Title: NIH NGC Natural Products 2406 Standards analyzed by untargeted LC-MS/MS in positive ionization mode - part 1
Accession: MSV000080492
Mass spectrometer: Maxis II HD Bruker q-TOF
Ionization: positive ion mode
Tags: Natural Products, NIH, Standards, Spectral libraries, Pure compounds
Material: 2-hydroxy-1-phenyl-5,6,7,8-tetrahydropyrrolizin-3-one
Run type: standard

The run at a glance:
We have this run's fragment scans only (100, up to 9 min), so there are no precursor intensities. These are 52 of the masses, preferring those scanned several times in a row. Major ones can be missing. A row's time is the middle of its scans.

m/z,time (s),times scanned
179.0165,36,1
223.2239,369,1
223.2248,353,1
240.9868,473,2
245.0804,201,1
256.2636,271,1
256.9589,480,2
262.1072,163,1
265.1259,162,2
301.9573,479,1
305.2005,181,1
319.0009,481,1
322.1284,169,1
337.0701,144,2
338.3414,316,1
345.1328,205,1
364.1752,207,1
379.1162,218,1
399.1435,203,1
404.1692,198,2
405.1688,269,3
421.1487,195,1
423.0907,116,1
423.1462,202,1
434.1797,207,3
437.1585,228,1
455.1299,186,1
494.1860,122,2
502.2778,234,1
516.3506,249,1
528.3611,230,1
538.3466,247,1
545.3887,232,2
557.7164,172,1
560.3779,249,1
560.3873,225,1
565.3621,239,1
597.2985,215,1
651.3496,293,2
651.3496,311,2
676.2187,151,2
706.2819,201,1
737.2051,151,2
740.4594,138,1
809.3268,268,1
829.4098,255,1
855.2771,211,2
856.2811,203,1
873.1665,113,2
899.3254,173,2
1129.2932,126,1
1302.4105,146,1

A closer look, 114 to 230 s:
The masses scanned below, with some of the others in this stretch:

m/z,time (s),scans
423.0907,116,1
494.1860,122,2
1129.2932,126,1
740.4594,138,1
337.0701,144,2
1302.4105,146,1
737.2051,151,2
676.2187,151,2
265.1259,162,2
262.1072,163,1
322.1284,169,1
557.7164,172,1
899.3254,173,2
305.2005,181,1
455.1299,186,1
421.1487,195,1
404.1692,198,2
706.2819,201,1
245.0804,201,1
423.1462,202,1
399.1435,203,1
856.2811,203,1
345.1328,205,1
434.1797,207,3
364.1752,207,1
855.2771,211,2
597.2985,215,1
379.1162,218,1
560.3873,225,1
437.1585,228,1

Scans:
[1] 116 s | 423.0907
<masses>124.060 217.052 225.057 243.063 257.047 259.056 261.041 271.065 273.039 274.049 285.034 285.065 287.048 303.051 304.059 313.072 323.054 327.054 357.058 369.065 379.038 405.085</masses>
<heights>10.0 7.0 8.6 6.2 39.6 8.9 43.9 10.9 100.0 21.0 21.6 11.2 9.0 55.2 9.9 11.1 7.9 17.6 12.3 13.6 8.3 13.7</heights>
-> Mass differences fit C6H10O5 to 261.041. [M+H]+ of C19H18O11; probably Mangiferin, O=c1c2cc(O)c(O)cc2oc2cc(O)c(C3OC(CO)C(O)C(O)C3O)c(O)c12 or a near isomer.
Structure candidates for C19H18O11 [M+H]+, most likely first:
- Mangiferin, O=c1c2cc(O)c(O)cc2oc2cc(O)c(C3OC(CO)C(O)C(O)C3O)c(O)c12: 26%
- Isomangiferin, O=c1c2cc(O)c(O)cc2oc2c(C3OC(CO)C(O)C(O)C3O)c(O)cc(O)c12: 10%
- O=c1c2cc(O)c(C3OC(CO)C(O)C(O)C3O)c(O)c2oc2c(O)ccc(O)c12: 7%
- O=c1c2c(O)cc(O)cc2oc2cc(O)c(C3OC(CO)C(O)C(O)C3O)c(O)c12: 5%
- other: 52%

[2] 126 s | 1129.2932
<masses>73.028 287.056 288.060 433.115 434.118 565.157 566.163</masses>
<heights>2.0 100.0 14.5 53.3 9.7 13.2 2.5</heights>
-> Tentatively O=c1cc(-c2ccc(O)cc2)oc2c(C3OC(CO)C(O)C(O)C3OC3OC(CO)C(O)C3O)c(O)cc(O)c12 or a related isomer (C26H28O14, [2M+H]+). Another ion of the same compound would help confirm this.

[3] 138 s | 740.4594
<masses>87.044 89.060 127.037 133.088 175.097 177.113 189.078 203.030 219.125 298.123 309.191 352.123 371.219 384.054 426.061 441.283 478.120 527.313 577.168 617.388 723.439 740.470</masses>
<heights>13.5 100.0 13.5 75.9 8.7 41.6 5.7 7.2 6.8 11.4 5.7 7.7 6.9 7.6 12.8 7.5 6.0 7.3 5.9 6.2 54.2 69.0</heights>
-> [M+NH4]+ of C32H66O17; best candidate, uncertain: HO-PEG16-OH, OCCOCCOCCOCCOCCOCCOCCOCCOCCOCCOCCOCCOCCOCCOCCOCCO.
Structure candidates for C32H66O17 [M+NH4]+, most likely first:
- HO-PEG16-OH, OCCOCCOCCOCCOCCOCCOCCOCCOCCOCCOCCOCCOCCOCCOCCOCCO: 62%
- other: 38%

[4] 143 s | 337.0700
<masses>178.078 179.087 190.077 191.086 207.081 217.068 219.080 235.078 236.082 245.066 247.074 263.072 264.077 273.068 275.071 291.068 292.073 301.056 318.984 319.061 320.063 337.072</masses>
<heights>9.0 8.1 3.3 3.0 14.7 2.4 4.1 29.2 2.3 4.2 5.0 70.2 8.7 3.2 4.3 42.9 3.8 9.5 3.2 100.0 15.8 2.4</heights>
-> Mass differences fit H2O to 319.061, C2H2O3 to 263.072. Ion C19H13O6+, likely [M+H]+ of C19H12O6; structure open.

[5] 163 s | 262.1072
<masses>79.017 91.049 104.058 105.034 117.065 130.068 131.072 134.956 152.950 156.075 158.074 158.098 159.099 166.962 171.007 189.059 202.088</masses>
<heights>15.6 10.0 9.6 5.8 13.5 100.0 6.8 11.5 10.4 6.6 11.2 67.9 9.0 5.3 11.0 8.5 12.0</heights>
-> Mass differences fit C2H4O2 to 202.088. Tentative composition C12H17NNaO4+. Another ion of the same compound would help confirm this. Much of the strong signal is not assigned to this ion.

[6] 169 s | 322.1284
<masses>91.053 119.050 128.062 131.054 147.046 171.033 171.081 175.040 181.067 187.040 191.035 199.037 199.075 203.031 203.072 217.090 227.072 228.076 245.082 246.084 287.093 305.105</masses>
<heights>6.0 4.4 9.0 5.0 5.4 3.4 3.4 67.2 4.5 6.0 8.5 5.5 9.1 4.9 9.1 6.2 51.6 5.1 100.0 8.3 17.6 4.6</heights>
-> Mass differences fit H2O + NH3 to 287.093. Ion C16H20NO6+, likely [M+NH4]+ of C16H16O6; structure open.
Structure candidates for C16H16O6 [M+NH4]+, most likely first:
- Qianhucoumarin B, CC(=O)OC1C(O)c2c(ccc3ccc(=O)oc23)OC1(C)C: 39%
- other: 61%

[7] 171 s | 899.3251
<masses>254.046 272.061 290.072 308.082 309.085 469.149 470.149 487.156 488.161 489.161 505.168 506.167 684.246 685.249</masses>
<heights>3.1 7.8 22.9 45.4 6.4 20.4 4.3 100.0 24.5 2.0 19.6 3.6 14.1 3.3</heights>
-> Tentative composition C50H52NaO14+. Another ion of the same compound would help confirm this.

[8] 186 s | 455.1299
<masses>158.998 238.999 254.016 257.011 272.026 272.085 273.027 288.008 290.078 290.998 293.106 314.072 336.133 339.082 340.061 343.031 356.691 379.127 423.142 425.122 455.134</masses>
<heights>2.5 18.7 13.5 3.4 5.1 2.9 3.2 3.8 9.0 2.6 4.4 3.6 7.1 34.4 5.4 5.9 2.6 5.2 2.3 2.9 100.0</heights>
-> Tentative composition C22H24NaO9+.

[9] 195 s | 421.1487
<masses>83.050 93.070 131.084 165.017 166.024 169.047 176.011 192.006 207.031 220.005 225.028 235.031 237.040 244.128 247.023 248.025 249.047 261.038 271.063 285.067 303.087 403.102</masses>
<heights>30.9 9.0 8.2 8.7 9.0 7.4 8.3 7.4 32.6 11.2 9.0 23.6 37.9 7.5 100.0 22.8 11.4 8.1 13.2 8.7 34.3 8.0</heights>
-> Ion C21H25O9+, likely [M+H]+ of C21H24O9; structure open. A better scan would help confirm this.
Structure candidates for C21H24O9 [M+H]+, most likely first:
- Chromomycinone, COC(C(=O)C(O)C(C)O)C1Cc2cc3cc(O)c(C)c(O)c3c(O)c2C(=O)C1O: 41%
- Mensacarcin, COc1cccc2c1C(OC)C13OC1(C2=O)C(O)C(C)C(O)(C(=O)C1OC1C)C3O: 3%
- other: 56%

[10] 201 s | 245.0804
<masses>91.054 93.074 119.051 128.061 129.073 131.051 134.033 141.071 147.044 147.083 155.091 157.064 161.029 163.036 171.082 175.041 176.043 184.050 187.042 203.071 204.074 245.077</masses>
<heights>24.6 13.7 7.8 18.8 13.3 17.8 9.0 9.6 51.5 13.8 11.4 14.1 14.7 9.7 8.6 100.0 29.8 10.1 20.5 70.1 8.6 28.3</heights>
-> Mass differences fit C2H2O to 203.071. Tentative composition C14H13O4+. Likely class: Coumarins and derivatives.

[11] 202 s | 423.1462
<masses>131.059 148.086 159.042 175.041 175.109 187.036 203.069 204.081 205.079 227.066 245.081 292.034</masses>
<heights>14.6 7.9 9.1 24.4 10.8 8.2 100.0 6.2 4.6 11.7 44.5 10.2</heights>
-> Tentative composition C24H23O7+. A better scan would help confirm this.

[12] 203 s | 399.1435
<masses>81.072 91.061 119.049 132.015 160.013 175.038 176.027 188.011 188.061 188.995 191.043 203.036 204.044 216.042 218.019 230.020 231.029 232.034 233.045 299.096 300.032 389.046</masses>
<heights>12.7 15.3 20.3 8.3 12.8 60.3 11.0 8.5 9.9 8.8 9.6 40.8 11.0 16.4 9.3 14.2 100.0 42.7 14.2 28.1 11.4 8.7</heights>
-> The ion is C22H23O7+. Likely class: Coumarins and derivatives.

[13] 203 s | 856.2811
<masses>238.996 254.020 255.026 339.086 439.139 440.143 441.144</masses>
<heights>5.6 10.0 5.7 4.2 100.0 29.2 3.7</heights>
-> Tentative composition C44H48NaO16+. What was isolated is the M+1 isotope of that ion.

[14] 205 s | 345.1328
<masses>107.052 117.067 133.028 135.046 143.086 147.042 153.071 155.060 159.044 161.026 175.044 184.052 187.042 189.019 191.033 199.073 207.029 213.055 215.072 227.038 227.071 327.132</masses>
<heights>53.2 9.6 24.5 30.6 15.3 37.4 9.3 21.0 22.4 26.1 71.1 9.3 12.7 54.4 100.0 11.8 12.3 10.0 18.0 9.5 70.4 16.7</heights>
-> Mass differences fit C6H10O4 to 199.073. Ion C19H21O6+, likely [M+H]+ of C19H20O6; structure open. Likely class: Coumarins and derivatives.
Structure candidates for C19H20O6 [M+H]+, most likely first:
- Isolaserpitin, CC=C(C)C(=O)OC1C(O)c2c(ccc3ccc(=O)oc23)OC1(C)C: 15%
- CC(C)=CC(=O)OC1C(O)c2c(ccc3ccc(=O)oc23)OC1(C)C: 12%
- Lasepitin, CC=C(C)C(=O)OC1c2c(ccc3ccc(=O)oc23)OC(C)(C)C1O: 11%
- Daucoidin A, CC=C(C)C(=O)OC(C)(C)C1Oc2ccc3ccc(=O)oc3c2C1O: 6%
- CC(C)=CC(=O)OC1c2c(ccc3ccc(=O)oc23)OC(C)(C)C1O: 4%
- other: 52%

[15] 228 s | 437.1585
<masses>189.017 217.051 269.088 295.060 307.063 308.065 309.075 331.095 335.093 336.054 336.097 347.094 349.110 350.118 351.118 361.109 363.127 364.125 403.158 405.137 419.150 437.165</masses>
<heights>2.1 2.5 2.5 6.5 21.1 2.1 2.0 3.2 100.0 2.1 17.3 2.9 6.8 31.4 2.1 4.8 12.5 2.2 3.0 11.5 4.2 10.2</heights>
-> Tentative composition C25H25O7+. A better scan would help confirm this.
Structure candidates for C25H24O7 [M+H]+, most likely first:
- Erysenegalensein J, CC(C)=CCc1c2c(c(O)c3c1OC1Oc4cc(O)ccc4C1(O)C3=O)C=CC(C)(C)O2: 27%
- other: 73%

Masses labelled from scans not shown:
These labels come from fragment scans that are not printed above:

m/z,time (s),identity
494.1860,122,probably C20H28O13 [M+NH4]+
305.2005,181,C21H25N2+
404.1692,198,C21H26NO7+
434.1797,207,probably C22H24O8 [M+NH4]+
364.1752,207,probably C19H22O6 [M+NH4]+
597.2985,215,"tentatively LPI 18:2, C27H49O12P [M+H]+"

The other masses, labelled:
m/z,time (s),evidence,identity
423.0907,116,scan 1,"likely Mangiferin or an isomer, C19H18O11 [M+H]+"
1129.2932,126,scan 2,"tentatively O=c1cc(-c2ccc(O)cc2)oc2c(C3OC(CO)C(O)C(O)C3OC3OC(CO)C(O)C3O)c(O)cc(O)c12 or an isomer, C26H28O14 [2M+H]+"
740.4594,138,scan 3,"tentatively HO-PEG16-OH, C32H66O17 [M+NH4]+, usually a lab contaminant"
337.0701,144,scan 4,probably C19H12O6 [M+H]+
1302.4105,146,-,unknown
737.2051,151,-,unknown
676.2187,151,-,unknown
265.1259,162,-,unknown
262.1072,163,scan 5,tentatively C12H17NNaO4+ (the spectrum may be mixed)
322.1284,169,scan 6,probably C16H16O6 [M+NH4]+
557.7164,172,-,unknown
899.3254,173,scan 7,tentatively C50H52NaO14+
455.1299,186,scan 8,tentatively C22H24NaO9+
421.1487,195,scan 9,probably C21H24O9 [M+H]+
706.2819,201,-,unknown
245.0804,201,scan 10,tentatively C14H13O4+
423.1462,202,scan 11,tentatively C24H23O7+
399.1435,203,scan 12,C22H23O7+
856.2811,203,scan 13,perhaps an isotope peak of C44H48NaO16+
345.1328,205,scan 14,probably C19H20O6 [M+H]+
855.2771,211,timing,probably [2M+Na]+ of the molecule that gives 434.1797 (C22H24O8)
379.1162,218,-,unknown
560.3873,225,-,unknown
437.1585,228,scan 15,tentatively C25H25O7+

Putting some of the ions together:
- At 207 s, 2 masses probably come from one molecule, C22H24O8: 434.1797 [M+NH4]+ and 855.2771 [2M+Na]+.